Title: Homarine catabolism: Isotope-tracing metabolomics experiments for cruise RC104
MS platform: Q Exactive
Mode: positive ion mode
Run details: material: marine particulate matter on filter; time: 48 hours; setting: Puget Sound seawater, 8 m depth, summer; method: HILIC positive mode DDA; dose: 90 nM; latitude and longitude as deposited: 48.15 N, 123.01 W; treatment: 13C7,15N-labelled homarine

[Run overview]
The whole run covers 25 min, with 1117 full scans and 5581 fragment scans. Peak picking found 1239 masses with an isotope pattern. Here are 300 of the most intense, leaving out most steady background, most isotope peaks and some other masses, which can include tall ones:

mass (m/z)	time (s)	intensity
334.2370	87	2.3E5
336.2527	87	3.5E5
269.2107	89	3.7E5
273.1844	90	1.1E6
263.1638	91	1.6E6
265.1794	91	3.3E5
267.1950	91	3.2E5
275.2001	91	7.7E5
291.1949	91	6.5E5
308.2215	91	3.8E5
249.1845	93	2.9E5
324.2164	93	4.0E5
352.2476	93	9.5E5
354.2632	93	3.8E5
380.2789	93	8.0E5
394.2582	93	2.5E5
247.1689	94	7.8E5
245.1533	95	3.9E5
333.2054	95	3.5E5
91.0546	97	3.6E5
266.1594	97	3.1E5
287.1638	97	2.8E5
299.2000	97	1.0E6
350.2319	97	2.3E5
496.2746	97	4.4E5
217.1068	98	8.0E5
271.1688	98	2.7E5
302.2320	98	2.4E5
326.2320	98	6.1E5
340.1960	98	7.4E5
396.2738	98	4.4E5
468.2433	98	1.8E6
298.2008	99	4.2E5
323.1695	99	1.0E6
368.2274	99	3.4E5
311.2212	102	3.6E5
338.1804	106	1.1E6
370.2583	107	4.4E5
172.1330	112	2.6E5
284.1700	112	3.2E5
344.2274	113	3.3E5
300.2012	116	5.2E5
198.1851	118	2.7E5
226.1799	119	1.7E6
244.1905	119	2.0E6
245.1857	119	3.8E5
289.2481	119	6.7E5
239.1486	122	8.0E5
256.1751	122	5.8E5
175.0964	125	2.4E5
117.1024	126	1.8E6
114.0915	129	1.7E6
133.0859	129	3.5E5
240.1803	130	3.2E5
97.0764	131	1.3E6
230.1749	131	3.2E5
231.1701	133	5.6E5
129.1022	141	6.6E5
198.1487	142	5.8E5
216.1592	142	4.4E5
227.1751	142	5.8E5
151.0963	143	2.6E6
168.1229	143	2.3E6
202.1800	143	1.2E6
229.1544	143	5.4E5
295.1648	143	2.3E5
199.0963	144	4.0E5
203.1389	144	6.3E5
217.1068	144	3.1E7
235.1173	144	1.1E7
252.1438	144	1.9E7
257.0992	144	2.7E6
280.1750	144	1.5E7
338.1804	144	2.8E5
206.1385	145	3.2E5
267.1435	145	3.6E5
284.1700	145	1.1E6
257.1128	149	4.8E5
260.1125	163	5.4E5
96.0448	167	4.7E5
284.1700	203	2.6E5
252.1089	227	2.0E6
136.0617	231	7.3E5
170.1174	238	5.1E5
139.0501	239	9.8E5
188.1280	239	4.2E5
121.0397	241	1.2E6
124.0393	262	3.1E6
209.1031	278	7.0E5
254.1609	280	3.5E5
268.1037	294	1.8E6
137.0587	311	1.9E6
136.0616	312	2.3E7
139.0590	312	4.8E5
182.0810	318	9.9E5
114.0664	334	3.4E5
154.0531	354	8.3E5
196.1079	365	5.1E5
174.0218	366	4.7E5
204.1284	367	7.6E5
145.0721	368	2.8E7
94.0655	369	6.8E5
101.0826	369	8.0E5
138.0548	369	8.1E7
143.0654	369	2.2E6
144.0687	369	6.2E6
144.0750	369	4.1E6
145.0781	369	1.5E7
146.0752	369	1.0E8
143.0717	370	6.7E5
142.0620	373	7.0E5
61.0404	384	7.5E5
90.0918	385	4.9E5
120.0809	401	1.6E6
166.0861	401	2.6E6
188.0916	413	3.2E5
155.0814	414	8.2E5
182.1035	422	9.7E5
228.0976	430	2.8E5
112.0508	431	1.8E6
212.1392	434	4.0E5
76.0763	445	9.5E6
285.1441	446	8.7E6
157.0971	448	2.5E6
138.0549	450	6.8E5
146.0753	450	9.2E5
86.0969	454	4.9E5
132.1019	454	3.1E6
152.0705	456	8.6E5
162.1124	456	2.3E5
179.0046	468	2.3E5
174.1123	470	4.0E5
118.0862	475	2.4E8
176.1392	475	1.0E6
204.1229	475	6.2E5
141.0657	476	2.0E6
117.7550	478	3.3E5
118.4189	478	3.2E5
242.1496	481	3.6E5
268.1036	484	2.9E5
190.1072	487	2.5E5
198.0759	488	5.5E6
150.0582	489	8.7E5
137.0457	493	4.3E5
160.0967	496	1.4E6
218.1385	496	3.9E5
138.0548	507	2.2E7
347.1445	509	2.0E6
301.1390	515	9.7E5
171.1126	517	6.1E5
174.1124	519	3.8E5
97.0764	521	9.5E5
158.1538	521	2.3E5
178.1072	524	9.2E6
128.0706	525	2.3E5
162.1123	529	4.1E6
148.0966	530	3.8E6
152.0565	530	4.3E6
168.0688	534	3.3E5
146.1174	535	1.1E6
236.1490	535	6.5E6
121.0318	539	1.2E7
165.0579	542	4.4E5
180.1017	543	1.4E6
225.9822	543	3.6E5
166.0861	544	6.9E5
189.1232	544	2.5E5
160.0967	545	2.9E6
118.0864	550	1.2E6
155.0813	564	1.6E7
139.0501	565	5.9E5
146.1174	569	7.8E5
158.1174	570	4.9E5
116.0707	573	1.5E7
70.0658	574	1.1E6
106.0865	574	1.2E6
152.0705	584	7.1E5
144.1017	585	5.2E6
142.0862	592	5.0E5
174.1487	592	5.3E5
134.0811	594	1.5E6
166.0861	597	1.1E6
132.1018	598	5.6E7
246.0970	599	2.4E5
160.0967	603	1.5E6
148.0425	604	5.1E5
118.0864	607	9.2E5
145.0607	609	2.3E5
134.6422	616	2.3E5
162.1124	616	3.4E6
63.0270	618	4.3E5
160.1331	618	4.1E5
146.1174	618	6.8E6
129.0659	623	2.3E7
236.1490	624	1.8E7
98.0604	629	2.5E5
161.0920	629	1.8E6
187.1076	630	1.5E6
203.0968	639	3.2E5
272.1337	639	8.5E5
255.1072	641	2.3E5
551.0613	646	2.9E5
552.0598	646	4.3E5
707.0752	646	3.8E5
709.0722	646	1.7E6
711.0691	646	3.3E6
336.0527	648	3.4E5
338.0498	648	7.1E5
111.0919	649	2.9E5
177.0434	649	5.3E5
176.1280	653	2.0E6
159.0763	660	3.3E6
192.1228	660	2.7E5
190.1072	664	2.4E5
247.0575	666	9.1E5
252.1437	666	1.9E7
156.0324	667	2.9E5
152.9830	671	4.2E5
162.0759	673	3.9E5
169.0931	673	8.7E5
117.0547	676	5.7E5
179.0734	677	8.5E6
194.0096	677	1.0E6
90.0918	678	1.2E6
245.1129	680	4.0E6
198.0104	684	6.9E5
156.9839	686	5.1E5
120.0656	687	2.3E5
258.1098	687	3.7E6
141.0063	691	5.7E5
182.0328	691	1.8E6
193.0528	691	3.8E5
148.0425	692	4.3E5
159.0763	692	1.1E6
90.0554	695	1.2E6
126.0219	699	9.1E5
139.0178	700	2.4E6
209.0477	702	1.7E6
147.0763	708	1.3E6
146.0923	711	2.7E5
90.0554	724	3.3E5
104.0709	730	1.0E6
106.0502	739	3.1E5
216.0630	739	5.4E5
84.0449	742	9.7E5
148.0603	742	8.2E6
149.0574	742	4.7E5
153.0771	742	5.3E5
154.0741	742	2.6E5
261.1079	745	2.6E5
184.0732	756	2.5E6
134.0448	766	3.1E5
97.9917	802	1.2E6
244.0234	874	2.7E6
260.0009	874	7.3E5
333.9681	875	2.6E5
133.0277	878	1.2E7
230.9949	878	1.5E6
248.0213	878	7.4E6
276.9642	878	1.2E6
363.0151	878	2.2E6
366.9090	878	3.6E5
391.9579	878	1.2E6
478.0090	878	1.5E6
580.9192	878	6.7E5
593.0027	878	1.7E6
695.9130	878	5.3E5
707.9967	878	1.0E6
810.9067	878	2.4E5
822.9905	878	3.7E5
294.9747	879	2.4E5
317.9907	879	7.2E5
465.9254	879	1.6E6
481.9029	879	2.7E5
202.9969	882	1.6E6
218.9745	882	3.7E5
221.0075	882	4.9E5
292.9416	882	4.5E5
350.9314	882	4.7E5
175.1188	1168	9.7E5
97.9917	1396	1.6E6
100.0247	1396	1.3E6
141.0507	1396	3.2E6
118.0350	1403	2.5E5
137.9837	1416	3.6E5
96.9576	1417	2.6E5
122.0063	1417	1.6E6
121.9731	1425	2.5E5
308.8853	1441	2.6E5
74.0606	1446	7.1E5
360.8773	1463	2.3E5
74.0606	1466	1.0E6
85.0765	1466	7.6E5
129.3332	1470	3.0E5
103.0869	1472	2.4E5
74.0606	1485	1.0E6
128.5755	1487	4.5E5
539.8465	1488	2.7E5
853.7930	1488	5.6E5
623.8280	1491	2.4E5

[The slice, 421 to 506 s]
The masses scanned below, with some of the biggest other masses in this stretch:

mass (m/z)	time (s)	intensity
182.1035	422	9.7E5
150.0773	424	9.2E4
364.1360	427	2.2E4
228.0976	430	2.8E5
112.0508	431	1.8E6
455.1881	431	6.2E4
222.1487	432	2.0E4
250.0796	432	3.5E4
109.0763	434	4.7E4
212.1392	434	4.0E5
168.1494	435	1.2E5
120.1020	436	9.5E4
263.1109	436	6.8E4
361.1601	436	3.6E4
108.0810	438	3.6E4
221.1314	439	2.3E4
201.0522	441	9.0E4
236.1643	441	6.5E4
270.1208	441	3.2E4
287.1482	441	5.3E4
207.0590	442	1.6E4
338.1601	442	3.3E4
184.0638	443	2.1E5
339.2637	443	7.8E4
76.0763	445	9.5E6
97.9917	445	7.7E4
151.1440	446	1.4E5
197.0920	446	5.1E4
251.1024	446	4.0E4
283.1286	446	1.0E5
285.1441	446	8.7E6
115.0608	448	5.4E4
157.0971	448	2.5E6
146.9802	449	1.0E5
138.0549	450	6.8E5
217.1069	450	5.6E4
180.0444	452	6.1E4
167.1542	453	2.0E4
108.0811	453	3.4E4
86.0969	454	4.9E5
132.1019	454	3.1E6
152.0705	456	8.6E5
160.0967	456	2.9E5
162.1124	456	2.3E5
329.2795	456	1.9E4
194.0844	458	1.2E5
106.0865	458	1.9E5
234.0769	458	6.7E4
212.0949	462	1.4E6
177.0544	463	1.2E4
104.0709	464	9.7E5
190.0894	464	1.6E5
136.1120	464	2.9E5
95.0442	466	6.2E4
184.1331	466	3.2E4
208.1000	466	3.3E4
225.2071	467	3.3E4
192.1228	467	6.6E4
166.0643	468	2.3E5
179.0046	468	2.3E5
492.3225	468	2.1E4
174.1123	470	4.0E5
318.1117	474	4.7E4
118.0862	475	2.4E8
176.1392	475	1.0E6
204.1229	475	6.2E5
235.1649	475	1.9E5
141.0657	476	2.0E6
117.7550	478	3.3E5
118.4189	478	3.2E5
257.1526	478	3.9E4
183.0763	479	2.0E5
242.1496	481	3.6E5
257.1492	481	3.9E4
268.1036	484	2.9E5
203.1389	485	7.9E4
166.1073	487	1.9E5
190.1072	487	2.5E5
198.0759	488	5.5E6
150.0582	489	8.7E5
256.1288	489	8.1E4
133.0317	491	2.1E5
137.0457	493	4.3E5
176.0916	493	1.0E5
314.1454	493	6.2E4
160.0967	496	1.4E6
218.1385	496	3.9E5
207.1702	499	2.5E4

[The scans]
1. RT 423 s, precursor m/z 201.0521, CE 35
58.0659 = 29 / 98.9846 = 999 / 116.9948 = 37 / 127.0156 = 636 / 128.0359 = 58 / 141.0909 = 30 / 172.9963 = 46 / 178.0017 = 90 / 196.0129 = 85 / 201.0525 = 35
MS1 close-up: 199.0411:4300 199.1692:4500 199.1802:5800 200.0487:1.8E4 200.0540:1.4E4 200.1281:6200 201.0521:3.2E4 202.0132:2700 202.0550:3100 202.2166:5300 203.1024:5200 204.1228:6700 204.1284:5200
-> Ion C5H14O6P+, likely [M+H]+ of C5H13O6P; structure open. The call may need more than this one scan.
Structure candidates for C5H13O6P [M+H]+, most likely first: 2,3-dihydroxypropyl ethyl hydrogen phosphate, CCOP(=O)(O)OCC(O)CO (0.28) | 1,3-dihydroxypropan-2-yl ethyl hydrogen phosphate, CCOP(=O)(O)OC(CO)CO (0.14) | something else (0.58)
Fragment ions: 98.9846 H4O4P+ | 127.0156 C2H8O4P+ (C3H6O2 lost) | 201.0525 C5H14O6P+ (precursor)

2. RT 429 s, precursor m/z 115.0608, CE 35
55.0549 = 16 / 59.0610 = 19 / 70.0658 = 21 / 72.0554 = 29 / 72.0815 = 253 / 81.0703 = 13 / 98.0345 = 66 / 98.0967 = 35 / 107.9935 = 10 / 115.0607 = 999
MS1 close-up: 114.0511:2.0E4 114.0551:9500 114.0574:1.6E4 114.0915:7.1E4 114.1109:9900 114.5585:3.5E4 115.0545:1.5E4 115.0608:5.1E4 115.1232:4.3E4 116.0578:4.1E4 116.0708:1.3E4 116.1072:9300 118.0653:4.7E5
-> Small ions: 72.0554 C2H6N3+. The spectrum may be mixed.

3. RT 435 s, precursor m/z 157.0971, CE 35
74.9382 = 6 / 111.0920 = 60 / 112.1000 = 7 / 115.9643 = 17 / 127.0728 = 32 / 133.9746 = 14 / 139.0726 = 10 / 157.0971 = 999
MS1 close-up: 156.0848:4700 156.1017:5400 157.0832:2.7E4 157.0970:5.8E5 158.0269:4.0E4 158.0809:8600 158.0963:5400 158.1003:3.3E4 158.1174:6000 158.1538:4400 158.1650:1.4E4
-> Ion formula probably C7H13N2O2+.

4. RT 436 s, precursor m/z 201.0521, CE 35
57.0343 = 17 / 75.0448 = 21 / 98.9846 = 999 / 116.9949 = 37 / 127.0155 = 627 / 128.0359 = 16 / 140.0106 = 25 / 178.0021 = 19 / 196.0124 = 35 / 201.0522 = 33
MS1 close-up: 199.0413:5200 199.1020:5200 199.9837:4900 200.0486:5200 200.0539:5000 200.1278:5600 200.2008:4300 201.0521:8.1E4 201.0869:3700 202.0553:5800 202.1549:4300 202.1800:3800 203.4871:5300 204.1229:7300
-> Ion C5H14O6P+, likely [M+H]+ of C5H13O6P; structure open.
Structure candidates for C5H13O6P [M+H]+, most likely first: 2,3-dihydroxypropyl ethyl hydrogen phosphate, CCOP(=O)(O)OCC(O)CO (0.39) | 1,3-dihydroxypropan-2-yl ethyl hydrogen phosphate, CCOP(=O)(O)OC(CO)CO (0.19) | something else (0.42)
Fragment ions: 98.9846 H4O4P+ | 127.0155 C2H8O4P+ (C3H6O2 lost) | 201.0522 C5H14O6P+ (precursor)

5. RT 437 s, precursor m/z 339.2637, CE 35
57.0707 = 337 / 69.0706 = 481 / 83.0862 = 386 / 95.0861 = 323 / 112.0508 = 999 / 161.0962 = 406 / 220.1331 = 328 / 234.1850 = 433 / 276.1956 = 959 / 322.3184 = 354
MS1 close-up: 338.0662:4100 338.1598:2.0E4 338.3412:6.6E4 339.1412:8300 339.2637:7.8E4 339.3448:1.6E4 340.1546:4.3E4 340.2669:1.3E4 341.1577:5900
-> Small ions: 112.0508 C4H6N3O+, 95.0861 C7H11+, 83.0862 C6H11+.

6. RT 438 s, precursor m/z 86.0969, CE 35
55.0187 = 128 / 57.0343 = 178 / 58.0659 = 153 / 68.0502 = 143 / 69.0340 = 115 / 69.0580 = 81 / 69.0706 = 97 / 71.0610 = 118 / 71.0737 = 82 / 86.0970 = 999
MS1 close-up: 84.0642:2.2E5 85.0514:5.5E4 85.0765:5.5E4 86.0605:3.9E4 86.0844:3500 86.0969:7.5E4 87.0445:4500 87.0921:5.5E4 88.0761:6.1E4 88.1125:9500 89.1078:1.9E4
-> Ion C5H12N+, likely [M+H]+ of C5H11N; structure open.

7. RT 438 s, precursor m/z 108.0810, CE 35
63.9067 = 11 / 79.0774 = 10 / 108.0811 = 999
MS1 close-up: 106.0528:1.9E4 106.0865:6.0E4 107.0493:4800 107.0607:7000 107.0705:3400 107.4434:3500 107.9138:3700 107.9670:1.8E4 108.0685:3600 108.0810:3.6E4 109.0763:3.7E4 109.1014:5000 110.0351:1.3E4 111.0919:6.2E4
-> Ion formula probably C7H10N+. A better scan would help confirm this.

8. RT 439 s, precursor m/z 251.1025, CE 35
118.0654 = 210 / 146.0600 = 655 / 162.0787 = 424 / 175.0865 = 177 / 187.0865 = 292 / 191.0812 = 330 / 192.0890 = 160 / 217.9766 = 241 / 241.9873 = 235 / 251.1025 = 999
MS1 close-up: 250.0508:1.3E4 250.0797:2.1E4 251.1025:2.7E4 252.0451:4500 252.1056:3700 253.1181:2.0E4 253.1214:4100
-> The ion is C12H15N2O4+.
Fragment ions: 118.0654 C8H8N+ | 146.0600 C9H8NO+ | 162.0787 C9H10N2O+• | 175.0865 C10H11N2O+ (C2H4O3 lost) | 187.0865 C11H11N2O+ (CH2O2 + H2O lost) | 191.0812 C10H11N2O2+ (C2H4O2 lost) | 192.0890 C10H12N2O2+• | 251.1025 C12H15N2O4+ (precursor)

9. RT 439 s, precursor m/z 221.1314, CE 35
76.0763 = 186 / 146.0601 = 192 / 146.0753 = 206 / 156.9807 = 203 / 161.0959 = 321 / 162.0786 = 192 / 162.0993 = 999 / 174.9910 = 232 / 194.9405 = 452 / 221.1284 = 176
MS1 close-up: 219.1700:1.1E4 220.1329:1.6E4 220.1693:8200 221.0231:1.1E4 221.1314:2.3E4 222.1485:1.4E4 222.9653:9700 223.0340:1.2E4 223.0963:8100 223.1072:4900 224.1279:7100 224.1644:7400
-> Small ions: 76.0763 C3H10NO+.

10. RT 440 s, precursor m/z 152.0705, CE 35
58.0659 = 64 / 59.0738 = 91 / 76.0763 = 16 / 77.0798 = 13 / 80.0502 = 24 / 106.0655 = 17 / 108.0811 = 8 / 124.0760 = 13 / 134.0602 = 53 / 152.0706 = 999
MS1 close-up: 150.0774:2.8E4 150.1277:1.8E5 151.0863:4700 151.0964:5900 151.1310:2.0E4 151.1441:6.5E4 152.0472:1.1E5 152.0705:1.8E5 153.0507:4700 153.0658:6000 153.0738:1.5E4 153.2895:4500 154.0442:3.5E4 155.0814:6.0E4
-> Ion C8H10NO2+, likely [M+H]+ of C8H9NO2; structure open.

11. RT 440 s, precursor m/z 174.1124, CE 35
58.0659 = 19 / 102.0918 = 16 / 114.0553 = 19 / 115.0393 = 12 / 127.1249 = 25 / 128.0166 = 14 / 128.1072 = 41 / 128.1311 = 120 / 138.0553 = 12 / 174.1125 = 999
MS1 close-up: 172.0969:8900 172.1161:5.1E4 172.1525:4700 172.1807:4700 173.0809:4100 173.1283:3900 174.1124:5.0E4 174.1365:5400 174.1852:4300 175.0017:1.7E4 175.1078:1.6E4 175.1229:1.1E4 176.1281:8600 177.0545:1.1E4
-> The ion is C8H16NO3+. A better scan would help confirm this.

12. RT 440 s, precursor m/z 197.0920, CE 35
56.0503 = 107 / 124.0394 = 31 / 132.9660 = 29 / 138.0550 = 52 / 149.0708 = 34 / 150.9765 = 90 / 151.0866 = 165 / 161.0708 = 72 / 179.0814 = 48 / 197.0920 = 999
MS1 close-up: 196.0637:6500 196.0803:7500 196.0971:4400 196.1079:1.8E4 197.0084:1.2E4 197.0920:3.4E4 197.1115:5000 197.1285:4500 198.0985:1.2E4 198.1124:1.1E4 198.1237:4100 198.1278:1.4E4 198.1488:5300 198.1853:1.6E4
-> The ion is C9H13N2O3+. May be an in-source fragment.
Fragment ions: 56.0503 C3H6N+ | 124.0394 C6H6NO2+ (C3H7NO lost) | 138.0550 C7H8NO2+ (C2H5NO lost) | 149.0708 C8H9N2O+ (CH4O2 lost) | 151.0866 C8H11N2O+ (CH2O2 lost) | 161.0708 C9H9N2O+ (2 H2O lost) | 179.0814 C9H11N2O2+ (H2O lost) | 197.0920 C9H13N2O3+ (precursor)

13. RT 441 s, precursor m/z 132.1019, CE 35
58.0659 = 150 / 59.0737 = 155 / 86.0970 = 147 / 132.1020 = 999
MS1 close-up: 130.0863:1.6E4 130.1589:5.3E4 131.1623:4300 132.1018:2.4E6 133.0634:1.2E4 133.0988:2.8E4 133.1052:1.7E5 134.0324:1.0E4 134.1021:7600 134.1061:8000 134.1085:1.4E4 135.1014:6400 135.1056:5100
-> The ion is C6H14NO2+.
Structure candidates for C6H13NO2 [M+H]+, most likely first: Alanine betaine, CC(C(=O)[O-])[N+](C)(C)C (0.27) | something else (0.73)
Fragment ions: 58.0659 C3H8N+ (C3H6O2 lost) | 86.0970 C5H12N+ (CH2O2 lost) | 132.1020 C6H14NO2+ (precursor)

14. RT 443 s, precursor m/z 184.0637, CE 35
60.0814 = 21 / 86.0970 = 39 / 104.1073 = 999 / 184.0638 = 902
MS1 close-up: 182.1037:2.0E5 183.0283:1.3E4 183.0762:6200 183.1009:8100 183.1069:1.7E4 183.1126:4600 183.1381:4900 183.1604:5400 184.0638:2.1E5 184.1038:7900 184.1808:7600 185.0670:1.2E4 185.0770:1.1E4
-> [M+H]+ of C5H13NO4S, probably choline sulfate, C[N+](C)(C)CCOS(=O)(=O)[O-]. Class: Organic sulfuric acids and derivatives.
Structure candidates for C5H13NO4S [M+H]+, most likely first: choline sulfate, C[N+](C)(C)CCOS(=O)(=O)[O-] (0.82) | something else (0.18)
Fragment ions: 104.1073 C5H14NO+ choline | 184.0638 C5H14NO4S+ (precursor)

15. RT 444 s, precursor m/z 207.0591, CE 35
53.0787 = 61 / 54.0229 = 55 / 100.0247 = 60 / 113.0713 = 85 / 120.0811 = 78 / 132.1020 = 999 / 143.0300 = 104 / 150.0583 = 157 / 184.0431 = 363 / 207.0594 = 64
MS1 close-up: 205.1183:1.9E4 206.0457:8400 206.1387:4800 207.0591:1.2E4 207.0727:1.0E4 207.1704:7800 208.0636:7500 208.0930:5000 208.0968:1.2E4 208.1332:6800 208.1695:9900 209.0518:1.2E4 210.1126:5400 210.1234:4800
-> Small ions: 120.0811 C8H10N+. The spectrum may be mixed.

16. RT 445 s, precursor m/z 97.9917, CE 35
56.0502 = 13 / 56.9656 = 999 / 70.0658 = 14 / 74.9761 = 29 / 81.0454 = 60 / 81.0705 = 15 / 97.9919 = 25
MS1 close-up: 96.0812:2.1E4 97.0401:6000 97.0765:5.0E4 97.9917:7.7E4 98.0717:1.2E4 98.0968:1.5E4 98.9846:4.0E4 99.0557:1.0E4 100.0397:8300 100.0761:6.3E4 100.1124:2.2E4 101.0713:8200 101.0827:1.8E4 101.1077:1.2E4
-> Reads as inorganic or metal-containing ion.

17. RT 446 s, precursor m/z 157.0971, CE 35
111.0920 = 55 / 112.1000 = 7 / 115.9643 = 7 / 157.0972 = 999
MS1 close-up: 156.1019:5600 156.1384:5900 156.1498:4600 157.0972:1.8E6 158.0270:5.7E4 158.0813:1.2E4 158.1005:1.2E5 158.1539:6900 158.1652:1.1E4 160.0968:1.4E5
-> Ion C7H13N2O2+, likely [M+H]+ of C7H12N2O2; structure open.
Structure candidates for C7H12N2O2 [M+H]+, most likely first: 2-ethyl-1,4,5,6-tetrahydropyrimidine-6-carboxylic acid, CCC1=NCCC(C(=O)O)N1 (0.09) | 4-Homoectoine, CC1=NCCCC(C(=O)O)N1 (0.07) | 2-(3,4-dihydro-2H-pyrrol-5-ylamino)propanoic acid, CC(NC1=NCCC1)C(=O)O (0.05) | something else (0.79)
Fragment ions: 111.0920 C6H11N2+ (CH2O2 lost) | 157.0972 C7H13N2O2+ (precursor)

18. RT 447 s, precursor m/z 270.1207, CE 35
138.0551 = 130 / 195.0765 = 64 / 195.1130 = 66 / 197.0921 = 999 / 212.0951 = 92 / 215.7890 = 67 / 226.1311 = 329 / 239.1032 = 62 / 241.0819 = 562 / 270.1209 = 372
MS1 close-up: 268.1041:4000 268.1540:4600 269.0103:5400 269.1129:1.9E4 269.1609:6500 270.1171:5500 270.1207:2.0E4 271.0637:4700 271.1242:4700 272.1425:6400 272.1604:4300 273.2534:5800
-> Mass differences fit CO2 to 226.1311. Small ions: 138.0551 C7H8NO2+.

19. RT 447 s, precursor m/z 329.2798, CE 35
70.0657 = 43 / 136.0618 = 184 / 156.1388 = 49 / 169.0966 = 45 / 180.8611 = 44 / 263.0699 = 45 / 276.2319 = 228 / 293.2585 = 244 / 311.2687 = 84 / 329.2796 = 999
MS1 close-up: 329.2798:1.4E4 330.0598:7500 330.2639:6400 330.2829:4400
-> Ion formula probably C18H37N2O3+.
Fragment ions: 70.0657 C4H8N+ | 156.1388 C9H18NO+ | 169.0966 C8H13N2O2+ | 276.2319 C18H30NO+ (2 H2O + NH3 lost) | 293.2585 C18H33N2O+ (2 H2O lost) | 329.2796 C18H37N2O3+ (precursor)

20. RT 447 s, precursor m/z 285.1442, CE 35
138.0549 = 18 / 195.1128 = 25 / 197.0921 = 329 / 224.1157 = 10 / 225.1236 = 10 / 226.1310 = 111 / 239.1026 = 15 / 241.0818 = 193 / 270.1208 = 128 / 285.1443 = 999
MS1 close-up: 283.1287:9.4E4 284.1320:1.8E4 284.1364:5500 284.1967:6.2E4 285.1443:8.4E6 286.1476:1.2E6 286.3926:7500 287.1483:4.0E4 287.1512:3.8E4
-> [M+H]+ of Palythene (C13H20N2O5); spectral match. CC=CNC1=C(OC)C(=NCC(=O)O)CC(O)(CO)C1 The isomer CCC=NC1=C(OC)C(=NCC(=O)O)CC(O)(CO)C1 fits about as well. Class: Organic acids and derivatives / Carboxylic acids and derivatives.
Fragment ions: 138.0549 C7H8NO2+ | 195.1128 C10H15N2O2+ (C3H6O3 lost) | 197.0921 C9H13N2O3+ (C4H8O2 lost) | 226.1310 C11H18N2O3+• | 239.1026 C11H15N2O4+ (C2H6O lost) | 241.0818 C10H13N2O5+ (C3H8 lost) | 270.1208 C12H18N2O5+• | 285.1443 C13H21N2O5+ (precursor)

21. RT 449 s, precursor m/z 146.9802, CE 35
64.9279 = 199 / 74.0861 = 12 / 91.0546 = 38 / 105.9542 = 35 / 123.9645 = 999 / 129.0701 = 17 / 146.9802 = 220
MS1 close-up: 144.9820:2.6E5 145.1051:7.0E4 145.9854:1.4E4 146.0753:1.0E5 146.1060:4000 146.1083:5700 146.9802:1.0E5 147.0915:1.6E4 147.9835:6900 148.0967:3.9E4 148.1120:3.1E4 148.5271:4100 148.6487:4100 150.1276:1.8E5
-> Probably not a sample metabolite as such: magnesium adduct ion, MgC2H4N2O2Cl+.

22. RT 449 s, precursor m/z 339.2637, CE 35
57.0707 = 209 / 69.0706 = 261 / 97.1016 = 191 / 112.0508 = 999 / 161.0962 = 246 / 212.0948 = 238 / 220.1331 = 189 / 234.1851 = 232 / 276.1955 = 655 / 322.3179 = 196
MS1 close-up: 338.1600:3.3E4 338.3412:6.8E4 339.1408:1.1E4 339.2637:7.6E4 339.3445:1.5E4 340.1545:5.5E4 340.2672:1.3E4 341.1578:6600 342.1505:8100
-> Small ions: 112.0508 C4H6N3O+, 97.1016 C7H13+.

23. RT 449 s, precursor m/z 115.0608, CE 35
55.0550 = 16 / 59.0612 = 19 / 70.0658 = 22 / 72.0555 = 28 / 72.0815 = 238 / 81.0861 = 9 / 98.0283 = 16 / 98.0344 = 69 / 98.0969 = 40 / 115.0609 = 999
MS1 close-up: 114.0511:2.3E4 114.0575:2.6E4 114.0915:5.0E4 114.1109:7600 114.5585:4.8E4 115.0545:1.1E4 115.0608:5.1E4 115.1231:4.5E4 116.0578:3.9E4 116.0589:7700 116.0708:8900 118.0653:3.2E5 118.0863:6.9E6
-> Small ions: 72.0555 C2H6N3+. The spectrum may be mixed.

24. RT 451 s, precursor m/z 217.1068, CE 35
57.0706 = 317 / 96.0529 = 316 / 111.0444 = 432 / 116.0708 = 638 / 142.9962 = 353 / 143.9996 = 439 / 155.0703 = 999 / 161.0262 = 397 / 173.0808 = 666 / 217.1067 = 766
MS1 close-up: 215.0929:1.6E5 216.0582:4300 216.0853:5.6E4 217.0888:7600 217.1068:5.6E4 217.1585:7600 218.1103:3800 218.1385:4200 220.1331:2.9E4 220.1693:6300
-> Small ions: 155.0703 C8H11O3+, 111.0444 C6H7O2+.

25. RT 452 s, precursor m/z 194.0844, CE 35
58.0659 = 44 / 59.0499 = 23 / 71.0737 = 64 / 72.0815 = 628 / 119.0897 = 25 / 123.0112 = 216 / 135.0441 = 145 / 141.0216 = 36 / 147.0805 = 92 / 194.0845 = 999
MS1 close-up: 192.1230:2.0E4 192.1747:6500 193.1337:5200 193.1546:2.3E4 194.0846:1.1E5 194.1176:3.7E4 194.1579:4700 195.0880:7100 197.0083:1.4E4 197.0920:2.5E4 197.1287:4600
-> Ion formula probably C7H16NO3S+.
Fragment ions: 58.0659 C3H8N+ | 72.0815 C4H10N+ | 119.0897 C6H15S+ (CHNO3 lost) | 123.0112 C3H7O3S+ (C4H9N lost) | 194.0845 C7H16NO3S+ (precursor)

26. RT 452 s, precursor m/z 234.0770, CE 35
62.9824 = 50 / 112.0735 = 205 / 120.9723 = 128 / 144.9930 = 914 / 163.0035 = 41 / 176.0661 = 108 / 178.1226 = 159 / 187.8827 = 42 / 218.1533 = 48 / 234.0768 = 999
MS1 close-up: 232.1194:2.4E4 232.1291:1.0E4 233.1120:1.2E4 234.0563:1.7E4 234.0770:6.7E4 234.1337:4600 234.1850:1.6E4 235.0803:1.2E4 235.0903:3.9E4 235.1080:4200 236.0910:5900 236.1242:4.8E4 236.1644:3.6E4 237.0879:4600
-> Tentatively C[N+](C)(CCO)CCCS(=O)(=O)[O-] (C7H17NO4S, [M+Na]+). Class: Organic sulfonic acids and derivatives.
Structure candidates for C7H17NO4S [M+Na]+, most likely first: C[N+](C)(CCO)CCCS(=O)(=O)[O-] (0.52) | something else (0.48)
Fragment ions: 112.0735 C4H11NNaO+ | 144.9930 C3H6NaO3S+ (C4H11NO lost) | 163.0035 C3H8NaO4S+ (C4H9N lost) | 234.0768 C7H17NNaO4S+ (precursor)

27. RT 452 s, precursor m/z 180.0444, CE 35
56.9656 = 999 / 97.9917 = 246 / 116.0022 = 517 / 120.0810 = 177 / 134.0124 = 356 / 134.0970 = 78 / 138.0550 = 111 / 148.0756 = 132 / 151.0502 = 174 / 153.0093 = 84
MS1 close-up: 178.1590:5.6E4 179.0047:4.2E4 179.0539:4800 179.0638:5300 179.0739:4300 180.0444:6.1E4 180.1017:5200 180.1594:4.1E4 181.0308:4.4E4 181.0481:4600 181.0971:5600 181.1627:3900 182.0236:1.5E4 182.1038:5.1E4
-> Probably not a sample metabolite as such: calcium adduct ion, CaC6H10N3O+.

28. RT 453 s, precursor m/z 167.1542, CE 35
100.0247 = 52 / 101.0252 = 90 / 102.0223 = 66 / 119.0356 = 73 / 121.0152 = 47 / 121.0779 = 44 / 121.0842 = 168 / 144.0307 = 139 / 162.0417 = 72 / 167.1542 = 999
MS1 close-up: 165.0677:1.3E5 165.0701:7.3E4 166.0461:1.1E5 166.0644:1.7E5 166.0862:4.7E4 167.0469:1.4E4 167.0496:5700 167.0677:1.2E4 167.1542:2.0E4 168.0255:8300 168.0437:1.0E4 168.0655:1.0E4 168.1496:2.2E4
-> Ion formula probably C10H19N2+. A better scan would help confirm this. The spectrum may be mixed.

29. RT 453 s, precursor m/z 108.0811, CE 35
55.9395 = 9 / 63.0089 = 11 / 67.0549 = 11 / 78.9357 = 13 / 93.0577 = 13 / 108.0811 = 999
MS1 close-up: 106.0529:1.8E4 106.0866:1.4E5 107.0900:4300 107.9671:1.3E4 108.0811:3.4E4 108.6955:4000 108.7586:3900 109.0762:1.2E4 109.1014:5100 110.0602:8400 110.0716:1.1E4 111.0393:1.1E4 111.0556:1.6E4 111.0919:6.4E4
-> Ion formula probably C7H10N+.

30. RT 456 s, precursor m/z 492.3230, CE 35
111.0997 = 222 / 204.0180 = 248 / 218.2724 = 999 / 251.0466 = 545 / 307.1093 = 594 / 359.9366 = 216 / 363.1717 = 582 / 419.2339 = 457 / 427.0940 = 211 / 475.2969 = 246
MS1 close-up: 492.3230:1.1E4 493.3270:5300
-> The ion is C28H47NO4P+. A better scan would help confirm this.

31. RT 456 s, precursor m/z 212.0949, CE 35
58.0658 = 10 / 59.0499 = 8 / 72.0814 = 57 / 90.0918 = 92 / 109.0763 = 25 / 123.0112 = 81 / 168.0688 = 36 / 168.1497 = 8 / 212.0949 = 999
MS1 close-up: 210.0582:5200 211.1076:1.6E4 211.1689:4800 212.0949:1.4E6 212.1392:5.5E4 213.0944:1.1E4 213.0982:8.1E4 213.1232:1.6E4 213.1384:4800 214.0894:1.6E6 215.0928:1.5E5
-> The ion is C7H18NO4S+. Class: Organic sulfonic acids and derivatives.
Fragment ions: 58.0658 C3H8N+ | 59.0499 C3H7O+ | 72.0814 C4H10N+ | 90.0918 C4H12NO+ | 123.0112 C3H7O3S+ (C4H11NO lost) | 168.0688 C5H14NO3S+ (C2H4O lost) | 212.0949 C7H18NO4S+ (precursor)

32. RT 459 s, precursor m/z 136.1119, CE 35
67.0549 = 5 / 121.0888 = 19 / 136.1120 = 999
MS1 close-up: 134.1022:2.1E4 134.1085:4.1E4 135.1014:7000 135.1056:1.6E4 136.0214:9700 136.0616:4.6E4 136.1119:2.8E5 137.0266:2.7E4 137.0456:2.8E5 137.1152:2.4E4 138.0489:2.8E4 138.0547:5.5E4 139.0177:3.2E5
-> The ion is C9H14N+.
Fragment ions: 67.0549 C5H7+ (C4H7N lost) | 121.0888 C8H11N+• | 136.1120 C9H14N+ (precursor)

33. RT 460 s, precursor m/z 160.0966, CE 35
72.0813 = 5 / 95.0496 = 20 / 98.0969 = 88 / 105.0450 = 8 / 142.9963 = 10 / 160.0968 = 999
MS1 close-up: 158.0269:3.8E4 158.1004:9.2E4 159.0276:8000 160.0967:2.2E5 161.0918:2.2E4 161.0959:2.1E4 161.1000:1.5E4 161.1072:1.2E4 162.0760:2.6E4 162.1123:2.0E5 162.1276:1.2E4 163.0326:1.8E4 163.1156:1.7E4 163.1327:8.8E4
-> Ion C7H14NO3+, likely [M+H]+ of C7H13NO3; structure open.
Structure candidates for C7H13NO3 [M+H]+, most likely first: Betonicine, C[N+]1(C)CC(O)CC1C(=O)[O-] (0.18) | 3-hydroxy-1,1-dimethylpyrrolidin-1-ium-2-carboxylate, C[N+]1(C)CCC(O)C1C(=O)[O-] (0.03) | something else (0.79)
Fragment ions: 72.0813 C4H10N+ (C3H4O3 lost) | 95.0496 C6H7O+ | 98.0969 C6H12N+ (CH2O3 lost) | 160.0968 C7H14NO3+ (precursor)

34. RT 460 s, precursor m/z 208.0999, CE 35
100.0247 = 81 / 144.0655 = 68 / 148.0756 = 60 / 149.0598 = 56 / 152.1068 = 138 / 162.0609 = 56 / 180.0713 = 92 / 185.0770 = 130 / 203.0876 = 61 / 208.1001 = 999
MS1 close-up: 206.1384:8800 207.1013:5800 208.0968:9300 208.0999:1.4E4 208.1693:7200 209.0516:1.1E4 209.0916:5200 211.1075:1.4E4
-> No annotation. The spectrum may be mixed.

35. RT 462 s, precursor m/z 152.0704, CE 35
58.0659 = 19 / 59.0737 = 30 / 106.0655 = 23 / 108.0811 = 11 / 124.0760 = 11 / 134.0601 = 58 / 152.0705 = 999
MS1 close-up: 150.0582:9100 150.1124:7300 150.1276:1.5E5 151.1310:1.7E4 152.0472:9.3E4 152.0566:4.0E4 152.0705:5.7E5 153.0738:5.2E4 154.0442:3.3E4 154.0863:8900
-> Ion C8H10NO2+, likely [M+H]+ of C8H9NO2; structure open.
Fragment ions: 106.0655 C7H8N+ (CH2O2 lost) | 108.0811 C7H10N+ (CO2 lost) | 124.0760 C7H10NO+ (CO lost) | 134.0601 C8H8NO+ (H2O lost) | 152.0705 C8H10NO2+ (precursor)

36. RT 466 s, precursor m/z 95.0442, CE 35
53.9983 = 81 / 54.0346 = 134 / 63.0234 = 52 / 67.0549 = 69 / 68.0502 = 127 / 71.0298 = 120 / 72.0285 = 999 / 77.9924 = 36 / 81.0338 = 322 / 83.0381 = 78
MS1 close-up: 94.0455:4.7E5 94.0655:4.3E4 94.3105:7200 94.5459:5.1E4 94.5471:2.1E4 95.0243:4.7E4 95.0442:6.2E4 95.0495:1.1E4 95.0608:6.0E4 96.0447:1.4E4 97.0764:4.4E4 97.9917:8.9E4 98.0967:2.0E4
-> Not annotated. The spectrum may be mixed.

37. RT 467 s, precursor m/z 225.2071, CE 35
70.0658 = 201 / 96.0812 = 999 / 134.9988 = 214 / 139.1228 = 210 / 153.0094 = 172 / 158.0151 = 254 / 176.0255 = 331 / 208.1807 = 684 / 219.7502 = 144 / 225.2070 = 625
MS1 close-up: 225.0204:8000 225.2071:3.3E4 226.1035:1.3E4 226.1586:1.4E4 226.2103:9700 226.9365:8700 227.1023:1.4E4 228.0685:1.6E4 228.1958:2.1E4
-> Ion C12H25N4+, likely [M+H]+ of C12H24N4; structure open.
Structure candidates for C12H24N4 [M+H]+, most likely first: CC1CC2NC(C)NC3NC(C)CC(N1)C23 (0.24) | 5,12-dimethyl-1,4,8,11-tetrazacyclotetradeca-4,11-diene, CC1=NCCNCCC(C)=NCCNCC1 (0.15) | CC1CC2NC(C)CC3NC(C)CC(N1)N32 (0.06) | something else (0.55)
Fragment ions: 70.0658 C4H8N+ | 96.0812 C6H10N+ | 139.1228 C8H15N2+ (C4H10N2 lost) | 208.1807 C12H22N3+ (NH3 lost) | 225.2070 C12H25N4+ (precursor)

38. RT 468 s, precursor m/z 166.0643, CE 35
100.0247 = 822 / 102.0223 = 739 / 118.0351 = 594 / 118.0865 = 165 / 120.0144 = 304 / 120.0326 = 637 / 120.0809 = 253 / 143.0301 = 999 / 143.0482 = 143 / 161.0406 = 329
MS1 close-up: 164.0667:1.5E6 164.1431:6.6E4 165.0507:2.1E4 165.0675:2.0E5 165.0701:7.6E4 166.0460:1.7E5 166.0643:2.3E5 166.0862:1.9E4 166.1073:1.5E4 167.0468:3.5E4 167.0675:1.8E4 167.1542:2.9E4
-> Small ions: 118.0865 C5H12NO2+.

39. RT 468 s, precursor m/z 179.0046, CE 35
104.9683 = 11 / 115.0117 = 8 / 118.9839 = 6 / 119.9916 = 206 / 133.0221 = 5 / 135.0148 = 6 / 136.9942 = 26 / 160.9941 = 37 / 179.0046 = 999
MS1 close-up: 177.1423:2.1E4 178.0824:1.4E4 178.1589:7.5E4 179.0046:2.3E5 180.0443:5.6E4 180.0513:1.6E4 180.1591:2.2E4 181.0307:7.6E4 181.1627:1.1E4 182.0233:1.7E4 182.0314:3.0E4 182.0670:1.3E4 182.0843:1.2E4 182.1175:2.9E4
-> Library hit: Arsenobetaine; C5H11AsO2; [M+H]+; C[As+](C)(C)CC(=O)[O-]. Compound class: Carboxylic acids and derivatives.

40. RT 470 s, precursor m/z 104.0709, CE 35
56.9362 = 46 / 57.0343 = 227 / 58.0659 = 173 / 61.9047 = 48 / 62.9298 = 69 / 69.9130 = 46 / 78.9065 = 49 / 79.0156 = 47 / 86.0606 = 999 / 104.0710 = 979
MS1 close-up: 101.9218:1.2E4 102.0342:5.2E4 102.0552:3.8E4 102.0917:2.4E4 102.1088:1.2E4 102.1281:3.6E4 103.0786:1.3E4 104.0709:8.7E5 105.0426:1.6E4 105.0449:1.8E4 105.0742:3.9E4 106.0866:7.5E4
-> [M+H]+ of C4H9NO2, probably 3-aminoisobutanoic acid, CC(CN)C(=O)O.
Structure candidates for C4H9NO2 [M+H]+, most likely first: 3-aminoisobutanoic acid, CC(CN)C(=O)O (0.79) | something else (0.21)
Fragment ions: 57.0343 C3H5O+ (CH5NO lost) | 58.0659 C3H8N+ (CH2O2 lost) | 86.0606 C4H8NO+ (H2O lost) | 104.0710 C4H10NO2+ (precursor)

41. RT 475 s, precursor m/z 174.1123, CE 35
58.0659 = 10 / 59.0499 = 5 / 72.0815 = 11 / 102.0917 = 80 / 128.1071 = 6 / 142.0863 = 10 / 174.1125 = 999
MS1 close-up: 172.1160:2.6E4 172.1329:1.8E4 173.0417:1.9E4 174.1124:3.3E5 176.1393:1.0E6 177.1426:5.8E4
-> The ion is C8H16NO3+.
Fragment ions: 58.0659 C3H8N+ | 59.0499 C3H7O+ | 72.0815 C4H10N+ | 102.0917 C5H12NO+ (C3H4O2 lost) | 128.1071 C7H14NO+ (CH2O2 lost) | 142.0863 C7H12NO2+ (CH4O lost) | 174.1125 C8H16NO3+ (precursor)

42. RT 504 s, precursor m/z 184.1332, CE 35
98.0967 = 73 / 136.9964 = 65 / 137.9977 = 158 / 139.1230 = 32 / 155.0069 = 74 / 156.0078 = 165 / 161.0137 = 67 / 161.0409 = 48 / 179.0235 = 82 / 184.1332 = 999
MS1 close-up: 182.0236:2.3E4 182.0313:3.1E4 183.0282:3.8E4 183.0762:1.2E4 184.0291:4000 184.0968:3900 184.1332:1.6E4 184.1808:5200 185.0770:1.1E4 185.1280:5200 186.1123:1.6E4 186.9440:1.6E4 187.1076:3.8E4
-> Small ions: 139.1230 C8H15N2+, 98.0967 C6H12N+.

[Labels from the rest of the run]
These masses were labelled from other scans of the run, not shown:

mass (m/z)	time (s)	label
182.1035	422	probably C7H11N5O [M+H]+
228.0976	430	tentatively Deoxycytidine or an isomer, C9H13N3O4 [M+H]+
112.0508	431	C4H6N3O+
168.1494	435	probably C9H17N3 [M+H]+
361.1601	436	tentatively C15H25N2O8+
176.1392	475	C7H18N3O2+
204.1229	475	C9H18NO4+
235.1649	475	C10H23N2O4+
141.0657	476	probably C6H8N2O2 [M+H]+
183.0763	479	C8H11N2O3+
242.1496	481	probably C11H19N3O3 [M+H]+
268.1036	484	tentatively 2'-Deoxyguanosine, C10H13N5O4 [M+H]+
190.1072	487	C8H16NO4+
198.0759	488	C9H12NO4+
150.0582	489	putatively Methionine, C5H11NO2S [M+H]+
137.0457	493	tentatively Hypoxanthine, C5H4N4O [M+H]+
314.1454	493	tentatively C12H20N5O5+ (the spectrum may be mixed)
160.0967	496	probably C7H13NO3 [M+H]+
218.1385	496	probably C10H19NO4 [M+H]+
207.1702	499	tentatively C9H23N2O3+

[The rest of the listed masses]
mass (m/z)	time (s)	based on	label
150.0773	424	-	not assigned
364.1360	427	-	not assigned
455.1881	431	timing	probably [2M+H]+ of the molecule that gives 228.0976 (tentatively Deoxycytidine or an isomer)
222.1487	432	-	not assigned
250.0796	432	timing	probably [M+Na]+ of the molecule that gives 228.0976 (tentatively Deoxycytidine or an isomer)
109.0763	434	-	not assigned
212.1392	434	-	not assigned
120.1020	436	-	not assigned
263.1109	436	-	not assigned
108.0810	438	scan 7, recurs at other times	tentatively C7H10N+ (perhaps background, or a peak's tail)
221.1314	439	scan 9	not assigned
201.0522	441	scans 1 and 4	probably C5H13O6P [M+H]+
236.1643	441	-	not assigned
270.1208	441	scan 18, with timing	probably an in-source fragment of the molecule that gives 285.1441 (putatively Palythene or an isomer)
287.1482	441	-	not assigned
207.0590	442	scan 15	not assigned
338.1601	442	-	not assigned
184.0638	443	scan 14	likely choline sulfate, C5H13NO4S [M+H]+
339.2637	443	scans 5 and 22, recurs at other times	not assigned (perhaps background, or a peak's tail)
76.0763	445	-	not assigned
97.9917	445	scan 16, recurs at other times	probably an inorganic or metal-containing ion (perhaps background, or a peak's tail)
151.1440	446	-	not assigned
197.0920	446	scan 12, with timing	C9H13N2O3+, probably an in-source fragment of the molecule that gives 285.1441 (putatively Palythene or an isomer)
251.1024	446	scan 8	C12H15N2O4+
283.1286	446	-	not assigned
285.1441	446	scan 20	putatively Palythene or an isomer, C13H20N2O5 [M+H]+
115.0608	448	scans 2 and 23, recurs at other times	not assigned (perhaps background, or a peak's tail)
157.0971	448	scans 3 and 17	probably C7H12N2O2 [M+H]+
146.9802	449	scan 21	probably a magnesium adduct ion
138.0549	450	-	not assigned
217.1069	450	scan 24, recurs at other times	not assigned (perhaps background, or a peak's tail)
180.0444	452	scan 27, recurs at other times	probably a calcium adduct ion (perhaps background, or a peak's tail)
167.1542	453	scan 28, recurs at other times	tentatively C10H19N2+ (the spectrum may be mixed) (perhaps background, or a peak's tail)
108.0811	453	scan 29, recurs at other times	tentatively C7H10N+ (perhaps background, or a peak's tail)
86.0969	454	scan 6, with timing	C5H12N+, probably an in-source fragment of the molecule that gives 132.1019 (C6H14NO2+)
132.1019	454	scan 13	C6H14NO2+
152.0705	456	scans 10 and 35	probably C8H9NO2 [M+H]+
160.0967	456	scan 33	probably C7H13NO3 [M+H]+
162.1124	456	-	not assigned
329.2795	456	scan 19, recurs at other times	tentatively C18H37N2O3+ (perhaps background, or a peak's tail)
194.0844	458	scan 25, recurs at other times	tentatively C7H16NO3S+ (perhaps background, or a peak's tail)
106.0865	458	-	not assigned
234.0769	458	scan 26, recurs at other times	tentatively C[N+](C)(CCO)CCCS(=O)(=O)[O-], C7H17NO4S [M+Na]+, usually a lab contaminant (perhaps background, or a peak's tail)
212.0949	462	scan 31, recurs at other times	C7H18NO4S+ (perhaps background, or a peak's tail)
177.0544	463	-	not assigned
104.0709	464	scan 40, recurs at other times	likely 3-aminoisobutanoic acid, C4H9NO2 [M+H]+ (perhaps background, or a peak's tail)
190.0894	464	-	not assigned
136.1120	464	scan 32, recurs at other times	C9H14N+ (perhaps background, or a peak's tail)
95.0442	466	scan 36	not assigned
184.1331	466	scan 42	not assigned
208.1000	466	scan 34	not assigned
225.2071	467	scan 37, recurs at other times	probably C12H24N4 [M+H]+ (perhaps background, or a peak's tail)
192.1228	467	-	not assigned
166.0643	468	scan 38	not assigned
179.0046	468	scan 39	putatively Arsenobetaine, C5H11AsO2 [M+H]+
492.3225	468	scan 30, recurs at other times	probably C28H47NO4P+ (perhaps background, or a peak's tail)
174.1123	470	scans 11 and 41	probably C8H16NO3+
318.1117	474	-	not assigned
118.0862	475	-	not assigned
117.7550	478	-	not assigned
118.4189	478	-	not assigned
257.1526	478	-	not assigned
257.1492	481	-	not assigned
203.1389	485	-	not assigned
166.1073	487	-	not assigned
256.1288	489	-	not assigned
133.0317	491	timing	probably [M+H-NH3]+ of the molecule that gives 150.0582 (putatively Methionine)
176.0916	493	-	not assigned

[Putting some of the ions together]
- At 430 s, 3 masses probably come from one molecule, tentatively Deoxycytidine or an isomer (C9H13N3O4): 228.0976 [M+H]+, 250.0796 [M+Na]+ and 455.1881 [2M+H]+.
- At 446 s, 3 masses probably come from one molecule, putatively Palythene or an isomer (C13H20N2O5): 285.1441 [M+H]+, 197.0920 fragment and 270.1208 fragment.
- At 489 s, 2 masses probably come from one molecule, putatively Methionine (C5H11NO2S): 150.0582 [M+H]+ and 133.0317 [M+H-NH3]+.